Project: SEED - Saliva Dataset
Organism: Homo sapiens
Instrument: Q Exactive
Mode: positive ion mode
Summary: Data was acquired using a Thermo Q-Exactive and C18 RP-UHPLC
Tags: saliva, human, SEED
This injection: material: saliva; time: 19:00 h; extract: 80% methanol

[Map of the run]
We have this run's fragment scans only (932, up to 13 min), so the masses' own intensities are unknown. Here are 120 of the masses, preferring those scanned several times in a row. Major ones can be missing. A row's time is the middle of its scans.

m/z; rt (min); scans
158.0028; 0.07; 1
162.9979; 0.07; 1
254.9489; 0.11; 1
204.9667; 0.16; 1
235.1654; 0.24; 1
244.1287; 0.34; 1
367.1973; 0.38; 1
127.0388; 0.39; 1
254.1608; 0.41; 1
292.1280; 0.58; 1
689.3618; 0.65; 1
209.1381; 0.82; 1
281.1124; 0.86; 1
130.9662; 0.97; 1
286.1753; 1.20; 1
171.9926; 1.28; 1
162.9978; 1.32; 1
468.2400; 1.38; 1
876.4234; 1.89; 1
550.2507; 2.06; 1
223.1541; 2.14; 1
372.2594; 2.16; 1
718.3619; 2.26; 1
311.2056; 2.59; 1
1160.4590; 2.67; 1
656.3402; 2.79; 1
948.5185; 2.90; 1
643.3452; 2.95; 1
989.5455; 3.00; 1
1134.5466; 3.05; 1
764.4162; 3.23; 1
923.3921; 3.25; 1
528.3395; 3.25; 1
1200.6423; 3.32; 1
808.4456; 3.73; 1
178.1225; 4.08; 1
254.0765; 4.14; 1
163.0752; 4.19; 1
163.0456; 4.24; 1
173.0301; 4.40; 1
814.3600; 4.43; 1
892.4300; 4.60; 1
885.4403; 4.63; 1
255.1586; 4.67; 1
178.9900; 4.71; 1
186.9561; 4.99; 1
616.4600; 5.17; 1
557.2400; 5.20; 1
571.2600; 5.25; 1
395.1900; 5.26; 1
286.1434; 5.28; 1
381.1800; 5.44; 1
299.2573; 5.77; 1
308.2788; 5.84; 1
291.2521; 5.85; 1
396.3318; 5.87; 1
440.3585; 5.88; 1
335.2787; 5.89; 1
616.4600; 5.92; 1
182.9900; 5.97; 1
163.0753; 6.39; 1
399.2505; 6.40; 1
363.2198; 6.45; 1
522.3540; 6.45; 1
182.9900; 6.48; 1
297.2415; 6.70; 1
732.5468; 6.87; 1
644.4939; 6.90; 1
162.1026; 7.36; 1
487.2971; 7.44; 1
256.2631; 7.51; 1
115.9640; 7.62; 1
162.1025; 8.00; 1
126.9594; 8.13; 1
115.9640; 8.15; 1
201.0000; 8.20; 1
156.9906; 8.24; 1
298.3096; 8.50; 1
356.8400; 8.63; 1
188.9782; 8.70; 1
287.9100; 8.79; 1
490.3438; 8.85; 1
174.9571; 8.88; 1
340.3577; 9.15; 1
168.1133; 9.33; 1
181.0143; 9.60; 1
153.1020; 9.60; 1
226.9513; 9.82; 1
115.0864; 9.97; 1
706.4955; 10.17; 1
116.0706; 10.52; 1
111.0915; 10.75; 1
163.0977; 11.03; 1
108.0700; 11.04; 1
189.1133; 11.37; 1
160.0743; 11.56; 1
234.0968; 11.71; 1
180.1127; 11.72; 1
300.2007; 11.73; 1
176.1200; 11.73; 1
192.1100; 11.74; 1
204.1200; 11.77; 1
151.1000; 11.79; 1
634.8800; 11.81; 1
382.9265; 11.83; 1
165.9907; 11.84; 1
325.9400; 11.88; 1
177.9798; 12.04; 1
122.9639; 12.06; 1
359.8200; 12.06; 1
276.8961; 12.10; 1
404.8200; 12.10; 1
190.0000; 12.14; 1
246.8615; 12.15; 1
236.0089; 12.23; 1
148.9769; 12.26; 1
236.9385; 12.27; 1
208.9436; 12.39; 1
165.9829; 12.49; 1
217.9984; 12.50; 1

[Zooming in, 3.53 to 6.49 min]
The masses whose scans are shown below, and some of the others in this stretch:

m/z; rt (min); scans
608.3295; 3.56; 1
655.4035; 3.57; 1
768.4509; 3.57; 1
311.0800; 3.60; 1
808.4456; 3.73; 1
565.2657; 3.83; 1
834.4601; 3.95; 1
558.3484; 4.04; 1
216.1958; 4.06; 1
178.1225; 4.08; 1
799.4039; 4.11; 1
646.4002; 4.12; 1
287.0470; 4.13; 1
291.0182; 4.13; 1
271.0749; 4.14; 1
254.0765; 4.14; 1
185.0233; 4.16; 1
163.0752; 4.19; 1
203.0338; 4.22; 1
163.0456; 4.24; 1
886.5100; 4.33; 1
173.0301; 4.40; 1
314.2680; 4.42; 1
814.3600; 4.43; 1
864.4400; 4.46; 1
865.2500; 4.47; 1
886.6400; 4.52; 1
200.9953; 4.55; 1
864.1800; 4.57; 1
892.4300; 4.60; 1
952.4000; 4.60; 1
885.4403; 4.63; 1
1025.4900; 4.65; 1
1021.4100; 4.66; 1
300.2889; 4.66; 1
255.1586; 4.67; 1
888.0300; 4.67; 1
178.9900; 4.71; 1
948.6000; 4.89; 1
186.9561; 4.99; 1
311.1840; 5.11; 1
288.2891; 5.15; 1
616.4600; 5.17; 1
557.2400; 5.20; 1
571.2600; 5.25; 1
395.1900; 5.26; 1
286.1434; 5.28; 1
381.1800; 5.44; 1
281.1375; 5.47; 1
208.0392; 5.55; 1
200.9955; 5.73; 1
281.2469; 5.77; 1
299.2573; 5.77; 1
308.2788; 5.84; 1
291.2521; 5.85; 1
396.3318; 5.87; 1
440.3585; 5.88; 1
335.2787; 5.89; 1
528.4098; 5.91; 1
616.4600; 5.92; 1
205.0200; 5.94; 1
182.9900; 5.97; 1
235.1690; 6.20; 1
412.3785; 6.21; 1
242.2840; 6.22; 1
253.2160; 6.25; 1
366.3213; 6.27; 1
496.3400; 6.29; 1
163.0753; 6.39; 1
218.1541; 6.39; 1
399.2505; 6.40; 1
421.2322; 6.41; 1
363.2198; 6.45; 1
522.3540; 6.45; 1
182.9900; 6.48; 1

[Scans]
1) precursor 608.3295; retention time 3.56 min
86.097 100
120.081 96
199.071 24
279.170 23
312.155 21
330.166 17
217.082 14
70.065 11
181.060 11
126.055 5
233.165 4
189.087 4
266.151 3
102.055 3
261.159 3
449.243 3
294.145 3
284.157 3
C29H46N5O9+; most likely C29H45N5O9 as [M+H]+. No structure assigned. (p = 0.99). Class: Polypeptides.
Peak formulas, by exact mass:
  70.065 C4H8N+
  86.097 C5H12N+
  120.081 C8H10N+
  126.055 C6H8NO2+
  181.060 C8H9N2O3+
  199.071 C8H11N2O4+
  217.082 C8H13N2O5+
  233.165 C14H21N2O+
  279.170 C15H23N2O3+
  312.155 C14H22N3O5+
  330.166 C14H24N3O6+

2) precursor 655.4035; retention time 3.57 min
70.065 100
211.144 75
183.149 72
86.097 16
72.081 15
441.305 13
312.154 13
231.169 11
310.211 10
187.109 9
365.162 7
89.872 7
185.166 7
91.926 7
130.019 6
C31H55N6O9+; most likely C31H54N6O9 as [M+H]+. No structure assigned. (p = 0.99).
Peak formulas, by exact mass:
  70.065 C4H8N+
  72.081 C4H10N+
  86.097 C5H12N+
  183.149 C10H19N2O+
  185.166 C10H21N2O+
  187.109 C8H15N2O3+
  211.144 C11H19N2O2+

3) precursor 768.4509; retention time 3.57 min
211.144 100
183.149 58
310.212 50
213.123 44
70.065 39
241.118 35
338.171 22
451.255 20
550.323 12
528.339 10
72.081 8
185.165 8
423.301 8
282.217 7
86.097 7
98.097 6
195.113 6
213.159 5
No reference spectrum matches. No formula scored well. Fragments with one fitting formula: 98.097 C6H12N+, 86.097 C5H12N+, 72.081 C4H10N+, 70.065 C4H8N+. Often a marker: 70.065 (proline immonium); isomers are possible.

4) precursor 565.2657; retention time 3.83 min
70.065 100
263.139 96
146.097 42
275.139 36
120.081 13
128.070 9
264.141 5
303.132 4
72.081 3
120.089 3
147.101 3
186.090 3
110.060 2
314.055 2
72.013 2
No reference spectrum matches. Tentative formulas, best first: C30H37N4O7+ 0.09. Fragments with one fitting formula: 146.097 C10H12N+, 128.070 C6H10NO2+, 120.081 C8H10N+, 70.065 C4H8N+. Often a marker: 70.065 (proline immonium); isomers are possible.

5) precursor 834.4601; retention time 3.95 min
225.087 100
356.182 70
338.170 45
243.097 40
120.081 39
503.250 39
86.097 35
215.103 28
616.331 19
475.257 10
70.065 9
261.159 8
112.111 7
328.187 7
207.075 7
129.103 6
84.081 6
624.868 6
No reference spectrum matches. No formula scored well. Fragments with one fitting formula: 129.103 C6H13N2O+, 120.081 C8H10N+, 112.111 C7H14N+, 86.097 C5H12N+, 84.081 C5H10N+, 70.065 C4H8N+. Often a marker: 120.081 (phenylalanine immonium), 86.097 (leucine or isoleucine immonium); isomers are possible.

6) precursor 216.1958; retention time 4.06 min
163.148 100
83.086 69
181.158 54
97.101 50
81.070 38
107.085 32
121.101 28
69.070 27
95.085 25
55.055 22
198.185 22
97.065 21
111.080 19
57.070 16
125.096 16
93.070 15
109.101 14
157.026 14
The ion is C12H26NO2+. (p = 1.00).
Peak formulas, by exact mass:
  55.055 C4H7+
  57.070 C4H9+
  69.070 C5H9+
  81.070 C6H9+
  83.086 C6H11+
  93.070 C7H9+
  95.085 C7H11+
  97.065 C6H9O+
  97.101 C7H13+
  107.085 C8H11+
  109.101 C8H13+
  111.080 C7H11O+
  121.101 C9H13+
  163.148 C12H19+ (loss of 2 H2O + NH3)
  181.158 C12H21O+ (loss of H2O + NH3)
  198.185 C12H24NO+ (loss of H2O)

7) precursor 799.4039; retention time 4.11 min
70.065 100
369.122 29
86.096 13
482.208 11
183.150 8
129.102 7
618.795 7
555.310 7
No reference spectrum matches. No formula scored well. Fragments with one fitting formula: 86.096 C5H12N+, 70.065 C4H8N+. Often a marker: 70.065 (proline immonium); isomers are possible.

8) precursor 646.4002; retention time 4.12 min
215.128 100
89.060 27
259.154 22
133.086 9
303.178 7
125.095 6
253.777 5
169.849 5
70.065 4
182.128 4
C29H60NO14+; most likely C29H56O14 as [M+NH4]+. No structure assigned. (p = 0.96).
Structure candidates for C29H56O14 [M+NH4]+, most likely first:
  O=C(O)CCCCCCCC(=O)OCCOCCOCCOCCOCCOCCOCCOCCOCCOCCO (in silico) 16%
  other 84%
Peak formulas, by exact mass:
  89.060 C4H9O2+
  125.095 C8H13O+
  133.086 C6H13O3+
  215.128 C11H19O4+
  259.154 C13H23O5+

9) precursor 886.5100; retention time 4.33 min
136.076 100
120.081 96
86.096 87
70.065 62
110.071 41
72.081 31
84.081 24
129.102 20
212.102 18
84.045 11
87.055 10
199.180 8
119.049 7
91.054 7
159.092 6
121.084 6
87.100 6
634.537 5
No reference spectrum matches. No formula scored well. Fragments with one fitting formula: 159.092 C10H11N2+, 136.076 C8H10NO+, 129.102 C6H13N2O+, 120.081 C8H10N+, 110.071 C5H8N3+, 91.054 C7H7+, 87.055 C3H7N2O+, 86.096 C5H12N+, 84.081 C5H10N+, 84.045 C4H6NO+, 72.081 C4H10N+, 70.065 C4H8N+. Often a marker: 136.076 (tyrosine immonium), 120.081 (phenylalanine immonium), 110.071 (histidine immonium); isomers are possible.

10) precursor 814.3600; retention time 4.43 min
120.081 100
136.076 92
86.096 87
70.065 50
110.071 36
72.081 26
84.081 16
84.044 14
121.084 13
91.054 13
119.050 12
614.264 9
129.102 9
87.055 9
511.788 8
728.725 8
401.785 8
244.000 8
Ion formula probably C38H52N7O13+. (p = 0.51).
Structure candidates for C38H51N7O13 [M+H]+, most likely first:
  CC(C)CC(NC(=O)C(CC(=O)O)NC(=O)C(N)CCC(=O)O)C(=O)NC(Cc1ccccc1)C(=O)NC(Cc1ccc(O)cc1)C(=O)NC(CCC(N)=O)C(=O)O 16%
  CC(NC(=O)C(Cc1ccc(O)cc1)NC(=O)C(Cc1ccccc1)NC(=O)C(N)CCC(=O)O)C(=O)NC(CCC(=O)O)C(=O)NC(C(=O)NCC(=O)O)C(C)C 3%
  other 81%
Peak formulas, by exact mass:
  70.065 C4H8N+
  72.081 C4H10N+
  84.044 C4H6NO+
  84.081 C5H10N+
  86.096 C5H12N+
  87.055 C3H7N2O+
  91.054 C7H7+
  110.071 C5H8N3+
  119.050 C8H7O+
  120.081 C8H10N+
  129.102 C6H13N2O+
  136.076 C8H10NO+

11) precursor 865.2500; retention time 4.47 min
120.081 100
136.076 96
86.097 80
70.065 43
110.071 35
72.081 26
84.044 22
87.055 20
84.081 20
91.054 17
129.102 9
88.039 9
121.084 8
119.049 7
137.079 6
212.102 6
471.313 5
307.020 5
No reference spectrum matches. No formula scored well. Fragments with one fitting formula: 136.076 C8H10NO+, 129.102 C6H13N2O+, 120.081 C8H10N+, 110.071 C5H8N3+, 91.054 C7H7+, 88.039 C3H6NO2+, 87.055 C3H7N2O+, 86.097 C5H12N+, 84.081 C5H10N+, 84.044 C4H6NO+, 72.081 C4H10N+, 70.065 C4H8N+. Often a marker: 136.076 (tyrosine immonium), 120.081 (phenylalanine immonium), 110.071 (histidine immonium); isomers are possible.

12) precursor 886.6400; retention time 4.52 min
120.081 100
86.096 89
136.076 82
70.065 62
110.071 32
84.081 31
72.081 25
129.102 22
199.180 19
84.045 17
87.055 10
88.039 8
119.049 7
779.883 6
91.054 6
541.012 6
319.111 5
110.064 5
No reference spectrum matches. No formula scored well. Fragments with one fitting formula: 136.076 C8H10NO+, 129.102 C6H13N2O+, 120.081 C8H10N+, 110.071 C5H8N3+, 91.054 C7H7+, 88.039 C3H6NO2+, 87.055 C3H7N2O+, 86.096 C5H12N+, 84.081 C5H10N+, 84.045 C4H6NO+, 72.081 C4H10N+, 70.065 C4H8N+. Often a marker: 136.076 (tyrosine immonium), 120.081 (phenylalanine immonium), 110.071 (histidine immonium); isomers are possible.

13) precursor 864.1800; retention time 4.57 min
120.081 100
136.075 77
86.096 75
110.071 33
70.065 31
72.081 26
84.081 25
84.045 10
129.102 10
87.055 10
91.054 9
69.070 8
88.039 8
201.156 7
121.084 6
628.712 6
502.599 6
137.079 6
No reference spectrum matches. No formula scored well. Fragments with one fitting formula: 136.075 C8H10NO+, 129.102 C6H13N2O+, 120.081 C8H10N+, 110.071 C5H8N3+, 91.054 C7H7+, 88.039 C3H6NO2+, 87.055 C3H7N2O+, 86.096 C5H12N+, 84.081 C5H10N+, 84.045 C4H6NO+, 72.081 C4H10N+, 70.065 C4H8N+, 69.070 C5H9+. Often a marker: 136.075 (tyrosine immonium), 120.081 (phenylalanine immonium), 110.071 (histidine immonium); isomers are possible.

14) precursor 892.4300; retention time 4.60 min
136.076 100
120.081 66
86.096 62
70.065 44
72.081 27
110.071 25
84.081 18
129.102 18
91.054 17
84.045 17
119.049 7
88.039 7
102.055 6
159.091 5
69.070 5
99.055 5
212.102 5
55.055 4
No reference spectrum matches. No formula scored well. Fragments with one fitting formula: 136.076 C8H10NO+, 120.081 C8H10N+, 110.071 C5H8N3+, 102.055 C4H8NO2+, 91.054 C7H7+, 88.039 C3H6NO2+, 86.096 C5H12N+, 84.081 C5H10N+, 84.045 C4H6NO+, 72.081 C4H10N+, 70.065 C4H8N+. Often a marker: 136.076 (tyrosine immonium), 120.081 (phenylalanine immonium), 110.071 (histidine immonium); isomers are possible.

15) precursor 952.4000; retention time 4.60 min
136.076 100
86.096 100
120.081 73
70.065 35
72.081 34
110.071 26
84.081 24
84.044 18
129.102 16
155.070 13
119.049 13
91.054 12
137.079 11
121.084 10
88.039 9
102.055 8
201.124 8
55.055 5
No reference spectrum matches. No formula scored well. Fragments with one fitting formula: 155.070 C8H11O3+, 136.076 C8H10NO+, 129.102 C6H13N2O+, 120.081 C8H10N+, 110.071 C5H8N3+, 102.055 C4H8NO2+, 91.054 C7H7+, 88.039 C3H6NO2+, 86.096 C5H12N+, 84.081 C5H10N+, 84.044 C4H6NO+, 72.081 C4H10N+, 70.065 C4H8N+. Often a marker: 136.076 (tyrosine immonium), 120.081 (phenylalanine immonium), 110.071 (histidine immonium); isomers are possible.

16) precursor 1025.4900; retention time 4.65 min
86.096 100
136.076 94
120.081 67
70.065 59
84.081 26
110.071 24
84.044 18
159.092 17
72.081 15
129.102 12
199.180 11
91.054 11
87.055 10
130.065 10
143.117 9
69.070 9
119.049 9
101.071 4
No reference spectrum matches. No formula scored well. Fragments with one fitting formula: 159.092 C10H11N2+, 136.076 C8H10NO+, 130.065 C9H8N+, 129.102 C6H13N2O+, 120.081 C8H10N+, 110.071 C5H8N3+, 91.054 C7H7+, 87.055 C3H7N2O+, 86.096 C5H12N+, 84.081 C5H10N+, 84.044 C4H6NO+, 72.081 C4H10N+, 70.065 C4H8N+, 69.070 C5H9+. Often a marker: 159.092 (tryptophan immonium), 136.076 (tyrosine immonium), 120.081 (phenylalanine immonium); isomers are possible.

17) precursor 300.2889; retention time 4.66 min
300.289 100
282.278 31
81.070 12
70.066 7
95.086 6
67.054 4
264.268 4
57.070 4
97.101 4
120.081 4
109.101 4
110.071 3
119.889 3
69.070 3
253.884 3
The ion is C18H38NO2+. (p = 0.99).
Structure candidates for C18H37NO2 [M+H]+, most likely first:
  6-(11-hydroxydodecyl)-2-methylpiperidin-3-ol, CC(O)CCCCCCCCCCC1CCC(O)C(C)N1 9%
  5-dodecyl-2-(hydroxymethyl)piperidin-3-ol, CCCCCCCCCCCCC1CNC(CO)C(O)C1 4%
  other 87%
Peak formulas, by exact mass:
  57.070 C4H9+
  67.054 C5H7+
  69.070 C5H9+
  70.066 C4H8N+
  81.070 C6H9+
  95.086 C7H11+
  97.101 C7H13+
  109.101 C8H13+
  264.268 C18H34N+ (loss of 2 H2O)
  282.278 C18H36NO+ (loss of H2O)
  300.289 C18H38NO2+ (precursor)

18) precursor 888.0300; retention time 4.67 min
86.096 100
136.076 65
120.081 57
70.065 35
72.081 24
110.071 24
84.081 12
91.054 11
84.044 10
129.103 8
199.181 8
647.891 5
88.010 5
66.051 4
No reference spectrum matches. No formula scored well. Fragments with one fitting formula: 136.076 C8H10NO+, 129.103 C6H13N2O+, 120.081 C8H10N+, 110.071 C5H8N3+, 91.054 C7H7+, 86.096 C5H12N+, 84.081 C5H10N+, 84.044 C4H6NO+, 72.081 C4H10N+, 70.065 C4H8N+. Often a marker: 136.076 (tyrosine immonium), 120.081 (phenylalanine immonium), 110.071 (histidine immonium); isomers are possible.

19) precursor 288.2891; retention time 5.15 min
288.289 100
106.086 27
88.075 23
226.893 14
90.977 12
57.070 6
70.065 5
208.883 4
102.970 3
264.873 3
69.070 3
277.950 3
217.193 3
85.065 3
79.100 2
The ion is C17H38NO2+. (p = 0.98).
Peak formulas, by exact mass:
  57.070 C4H9+
  69.070 C5H9+
  85.065 C5H9O+
  288.289 C17H38NO2+ (precursor)

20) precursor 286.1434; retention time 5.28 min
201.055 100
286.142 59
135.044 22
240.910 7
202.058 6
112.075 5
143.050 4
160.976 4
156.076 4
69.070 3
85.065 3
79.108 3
The ion is C17H20NO3+. (p = 1.00). Class: Benzodioxoles.
Peak formulas, by exact mass:
  112.075 C6H10NO+
  135.044 C8H7O2+
  201.055 C12H9O3+ (loss of C5H11N)
  286.142 C17H20NO3+ (precursor)

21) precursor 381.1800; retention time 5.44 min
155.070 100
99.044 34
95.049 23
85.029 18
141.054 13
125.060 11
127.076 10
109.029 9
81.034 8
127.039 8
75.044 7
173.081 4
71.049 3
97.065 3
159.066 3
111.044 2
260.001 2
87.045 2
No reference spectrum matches. No formula scored well. Fragments with one fitting formula: 155.070 C8H11O3+, 141.054 C7H9O3+, 127.076 C7H11O2+, 127.039 C6H7O3+, 125.060 C7H9O2+, 109.029 C6H5O2+, 99.044 C5H7O2+, 95.049 C6H7O+, 85.029 C4H5O2+, 81.034 C5H5O+, 75.044 C3H7O2+.

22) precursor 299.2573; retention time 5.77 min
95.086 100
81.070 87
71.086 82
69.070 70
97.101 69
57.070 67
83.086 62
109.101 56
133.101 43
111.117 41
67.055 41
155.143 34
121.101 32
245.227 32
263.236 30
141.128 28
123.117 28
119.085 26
C18H35O3+; most likely C18H34O3 as [M+H]+. No structure assigned. (p = 0.84).
Structure candidates for C18H34O3 [M+H]+, most likely first:
  9-Oxooctadecanoic acid, CCCCCCCCCC(=O)CCCCCCCC(=O)O 46%
  10-Oxooctadecanoic acid, CCCCCCCCC(=O)CCCCCCCCC(=O)O 5%
  FA 18:1+1O, CCCCCCCCC1OC1CCCCCCCC(=O)O 4%
  other 45%
Peak formulas, by exact mass:
  57.070 C4H9+
  67.055 C5H7+
  69.070 C5H9+
  71.086 C5H11+
  81.070 C6H9+
  83.086 C6H11+
  95.086 C7H11+
  97.101 C7H13+
  109.101 C8H13+
  111.117 C8H15+
  119.085 C9H11+
  121.101 C9H13+
  123.117 C9H15+
  133.101 C10H13+
  141.128 C9H17O+
  155.143 C10H19O+
  245.227 C18H29+ (loss of 3 H2O)

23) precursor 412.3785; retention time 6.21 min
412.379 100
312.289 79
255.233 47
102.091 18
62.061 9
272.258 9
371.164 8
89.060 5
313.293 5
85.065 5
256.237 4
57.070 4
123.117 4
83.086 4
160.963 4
C25H50NO3+; most likely C25H49NO3 as [M+H]+. No structure assigned. (p = 0.88). Class: Fatty Acyls.
Structure candidates for C25H49NO3 [M+H]+, most likely first:
  CCCCCCCCCCCCCC(=O)OCCN1C(C)(C)CC(O)CC1(C)C (in silico) 18%
  other 82%
Peak formulas, by exact mass:
  57.070 C4H9+
  62.061 C2H8NO+
  83.086 C6H11+
  85.065 C5H9O+
  102.091 C5H12NO+
  123.117 C9H15+
  255.233 C16H31O2+
  272.258 C16H34NO2+
  312.289 C19H38NO2+
  412.379 C25H50NO3+ (precursor)

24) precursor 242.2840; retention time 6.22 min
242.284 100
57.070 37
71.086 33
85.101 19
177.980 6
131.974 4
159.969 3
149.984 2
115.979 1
The ion is C16H36N+. (p = 1.00).
Peak formulas, by exact mass:
  57.070 C4H9+
  71.086 C5H11+
  85.101 C6H13+
  242.284 C16H36N+ (precursor)

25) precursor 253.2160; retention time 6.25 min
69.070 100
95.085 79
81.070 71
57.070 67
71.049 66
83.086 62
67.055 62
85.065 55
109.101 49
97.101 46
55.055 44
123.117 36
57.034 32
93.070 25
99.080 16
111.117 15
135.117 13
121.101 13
The ion is C16H29O2+. (p = 1.00). Class: Fatty Acyls.
Peak formulas, by exact mass:
  55.055 C4H7+
  57.034 C3H5O+
  57.070 C4H9+
  67.055 C5H7+
  69.070 C5H9+
  71.049 C4H7O+
  81.070 C6H9+
  83.086 C6H11+
  85.065 C5H9O+
  93.070 C7H9+
  95.085 C7H11+
  97.101 C7H13+
  99.080 C6H11O+
  109.101 C8H13+
  111.117 C8H15+
  121.101 C9H13+
  123.117 C9H15+
  135.117 C10H15+

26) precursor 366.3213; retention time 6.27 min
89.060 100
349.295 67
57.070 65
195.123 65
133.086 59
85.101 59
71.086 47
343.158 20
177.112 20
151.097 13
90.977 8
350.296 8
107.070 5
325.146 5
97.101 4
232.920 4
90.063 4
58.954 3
C19H44NO5+; most likely C19H40O5 as [M+NH4]+. No structure assigned. (p = 0.99). Class: Organooxygen compounds.
Structure candidates for C19H40O5 [M+NH4]+, most likely first:
  2-[2-[2-(2-undecoxyethoxy)ethoxy]ethoxy]ethanol, CCCCCCCCCCCOCCOCCOCCOCCO 50%
  2-[2-[2-[2-(9-methyldecoxy)ethoxy]ethoxy]ethoxy]ethanol, CC(C)CCCCCCCCOCCOCCOCCOCCO 4%
  other 46%
Peak formulas, by exact mass:
  57.070 C4H9+
  71.086 C5H11+
  85.101 C6H13+
  97.101 C7H13+
  107.070 C4H11O3+
  151.097 C6H15O4+
  195.123 C8H19O5+
  349.295 C19H41O5+ (loss of NH3)

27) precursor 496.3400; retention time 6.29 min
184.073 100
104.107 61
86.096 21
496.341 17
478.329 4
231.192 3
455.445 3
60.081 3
lysophosphatidylcholine; LPC 16:0; C24H50NO7P; [M+H]+. Branching and the place of the chain on the backbone are not determined.
Peak formulas, by exact mass:
  86.096 C5H12N+
  104.107 C5H14NO+
  184.073 C5H15NO4P+
  478.329 C24H49NO6P+ (loss of H2O)
  496.341 C24H51NO7P+ (precursor)

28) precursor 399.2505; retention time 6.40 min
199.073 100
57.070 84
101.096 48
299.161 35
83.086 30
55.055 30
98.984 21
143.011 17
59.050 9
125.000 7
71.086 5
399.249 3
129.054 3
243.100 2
C18H39O7P, seen as [M+H]+; assigned to Tri(butoxyethyl)phosphate, CCCCOCCOP(=O)(OCCOCCCC)OCCOCCCC. (p = 0.97). Class: Organic phosphoric acids and derivatives.
Structure candidates for C18H39O7P [M+H]+, most likely first:
  Tri(butoxyethyl)phosphate, CCCCOCCOP(=O)(OCCOCCCC)OCCOCCCC 97%
  other 3%
Peak formulas, by exact mass:
  55.055 C4H7+
  57.070 C4H9+ (*CCCC)
  59.050 C3H7O+
  71.086 C5H11+
  83.086 C6H11+
  98.984 H4O4P+
  101.096 C6H13O+ (*CCOCCCC)
  125.000 C2H6O4P+
  143.011 C2H8O5P+
  199.073 C6H16O5P+
  299.161 C12H28O6P+ (*OP(=O)(OCCOCCCC)OCCOCCCC)
  399.249 C18H40O7P+ (precursor)

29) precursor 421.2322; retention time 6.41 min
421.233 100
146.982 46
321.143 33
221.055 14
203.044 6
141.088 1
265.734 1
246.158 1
Comes out with scan 28, and the two masses fit one molecule, C18H39O7P, as [M+H]+ there and [M+Na]+ here. So this ion is probably C18H39NaO7P+.
Structure candidates for C18H39O7P [M+Na]+, most likely first:
  Tri(butoxyethyl)phosphate, CCCCOCCOP(=O)(OCCOCCCC)OCCOCCCC 17%
  other 83%
Peak formulas, by exact mass:
  146.982 C2H5NaO4P+
  203.044 C6H13NaO4P+
  221.055 C6H15NaO5P+
  321.143 C12H27NaO6P+
  421.233 C18H39NaO7P+ (precursor)

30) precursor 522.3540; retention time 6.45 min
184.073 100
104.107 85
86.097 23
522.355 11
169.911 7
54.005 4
lysophosphatidylcholine; LPC 18:1; C26H52NO7P; [M+H]+.
Peak formulas, by exact mass:
  86.097 C5H12N+
  104.107 C5H14NO+
  184.073 C5H15NO4P+
  522.355 C26H53NO7P+ (precursor)

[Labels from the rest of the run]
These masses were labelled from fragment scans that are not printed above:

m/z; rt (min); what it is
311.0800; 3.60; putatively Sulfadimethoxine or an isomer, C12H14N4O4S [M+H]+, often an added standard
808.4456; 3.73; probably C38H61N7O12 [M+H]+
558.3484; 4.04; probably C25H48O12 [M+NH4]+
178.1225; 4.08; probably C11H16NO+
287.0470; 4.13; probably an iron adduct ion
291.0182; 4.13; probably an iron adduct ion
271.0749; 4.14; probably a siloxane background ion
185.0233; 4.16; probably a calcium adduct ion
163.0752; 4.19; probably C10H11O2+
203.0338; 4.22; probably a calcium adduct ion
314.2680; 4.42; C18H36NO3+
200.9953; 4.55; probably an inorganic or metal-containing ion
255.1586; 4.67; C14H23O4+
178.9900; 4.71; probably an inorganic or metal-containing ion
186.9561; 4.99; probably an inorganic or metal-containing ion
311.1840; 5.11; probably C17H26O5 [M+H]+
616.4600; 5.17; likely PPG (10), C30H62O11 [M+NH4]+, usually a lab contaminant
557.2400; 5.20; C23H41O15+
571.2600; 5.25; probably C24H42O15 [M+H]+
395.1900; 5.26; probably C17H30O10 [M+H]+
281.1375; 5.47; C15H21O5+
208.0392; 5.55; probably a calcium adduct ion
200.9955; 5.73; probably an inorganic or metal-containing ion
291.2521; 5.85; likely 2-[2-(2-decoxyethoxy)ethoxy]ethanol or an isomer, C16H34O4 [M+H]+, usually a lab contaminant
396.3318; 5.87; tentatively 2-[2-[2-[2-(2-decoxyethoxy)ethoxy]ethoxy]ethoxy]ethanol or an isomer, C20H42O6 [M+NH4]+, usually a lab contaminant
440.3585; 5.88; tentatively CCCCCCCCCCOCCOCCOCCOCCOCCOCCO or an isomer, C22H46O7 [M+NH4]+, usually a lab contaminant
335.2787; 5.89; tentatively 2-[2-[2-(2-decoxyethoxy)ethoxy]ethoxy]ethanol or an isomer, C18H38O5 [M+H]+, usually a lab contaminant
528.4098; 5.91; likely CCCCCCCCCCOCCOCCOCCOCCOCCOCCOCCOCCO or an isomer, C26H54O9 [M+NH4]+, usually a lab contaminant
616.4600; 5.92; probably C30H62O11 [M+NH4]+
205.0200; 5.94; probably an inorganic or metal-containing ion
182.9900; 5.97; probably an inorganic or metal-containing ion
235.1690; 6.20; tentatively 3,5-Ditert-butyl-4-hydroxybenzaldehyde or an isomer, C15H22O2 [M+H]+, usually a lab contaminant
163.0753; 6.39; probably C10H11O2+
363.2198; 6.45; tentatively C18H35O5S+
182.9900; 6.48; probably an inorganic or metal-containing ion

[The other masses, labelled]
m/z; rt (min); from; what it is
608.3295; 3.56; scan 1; probably C29H45N5O9 [M+H]+
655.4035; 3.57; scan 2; probably C31H54N6O9 [M+H]+
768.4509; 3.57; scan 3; unknown
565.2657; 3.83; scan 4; unknown
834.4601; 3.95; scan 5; unknown
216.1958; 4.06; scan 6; C12H26NO2+
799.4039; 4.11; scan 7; unknown
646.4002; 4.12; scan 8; probably C29H56O14 [M+NH4]+
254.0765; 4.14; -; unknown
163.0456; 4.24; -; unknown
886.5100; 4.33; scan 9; unknown
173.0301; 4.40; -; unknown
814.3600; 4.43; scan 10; tentatively C38H52N7O13+
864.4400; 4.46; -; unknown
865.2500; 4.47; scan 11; unknown
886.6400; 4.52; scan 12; unknown
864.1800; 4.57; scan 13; unknown
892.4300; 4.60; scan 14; unknown
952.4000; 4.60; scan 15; unknown
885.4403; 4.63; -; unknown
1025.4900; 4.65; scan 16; unknown
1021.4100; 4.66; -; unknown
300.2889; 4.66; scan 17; C18H38NO2+
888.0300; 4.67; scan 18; unknown
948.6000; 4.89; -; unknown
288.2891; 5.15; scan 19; C17H38NO2+
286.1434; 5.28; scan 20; C17H20NO3+
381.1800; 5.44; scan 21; unknown
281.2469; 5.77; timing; probably [M+H-H2O]+ of the molecule that gives 299.2573 (C18H34O3)
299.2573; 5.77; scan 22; probably C18H34O3 [M+H]+
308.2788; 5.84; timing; probably [M+NH4]+ of the molecule that gives 291.2521 (likely 2-[2-(2-decoxyethoxy)ethoxy]ethanol or an isomer), usually a lab contaminant
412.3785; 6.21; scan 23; probably C25H49NO3 [M+H]+
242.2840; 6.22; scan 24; C16H36N+
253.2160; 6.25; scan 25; C16H29O2+
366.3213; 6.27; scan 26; probably C19H40O5 [M+NH4]+
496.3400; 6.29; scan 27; LPC 16:0, C24H50NO7P [M+H]+
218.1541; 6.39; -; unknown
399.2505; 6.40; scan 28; Tri(butoxyethyl)phosphate, C18H39O7P [M+H]+, usually a lab contaminant
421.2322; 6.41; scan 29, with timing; probably [M+Na]+ of the molecule that gives 399.2505 (Tri(butoxyethyl)phosphate), usually a lab contaminant
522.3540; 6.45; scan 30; LPC 18:1, C26H52NO7P [M+H]+

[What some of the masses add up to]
- At 5.77 min, 2 masses probably come from one molecule, C18H34O3: 299.2573 [M+H]+ and 281.2469 [M+H-H2O]+.
- At 5.85 min, 2 masses probably come from one molecule, likely 2-[2-(2-decoxyethoxy)ethoxy]ethanol or an isomer (C16H34O4), usually a lab contaminant: 291.2521 [M+H]+ and 308.2788 [M+NH4]+.
- At 6.40 min, 2 masses probably come from one molecule, Tri(butoxyethyl)phosphate (C18H39O7P), usually a lab contaminant: 399.2505 [M+H]+ and 421.2322 [M+Na]+.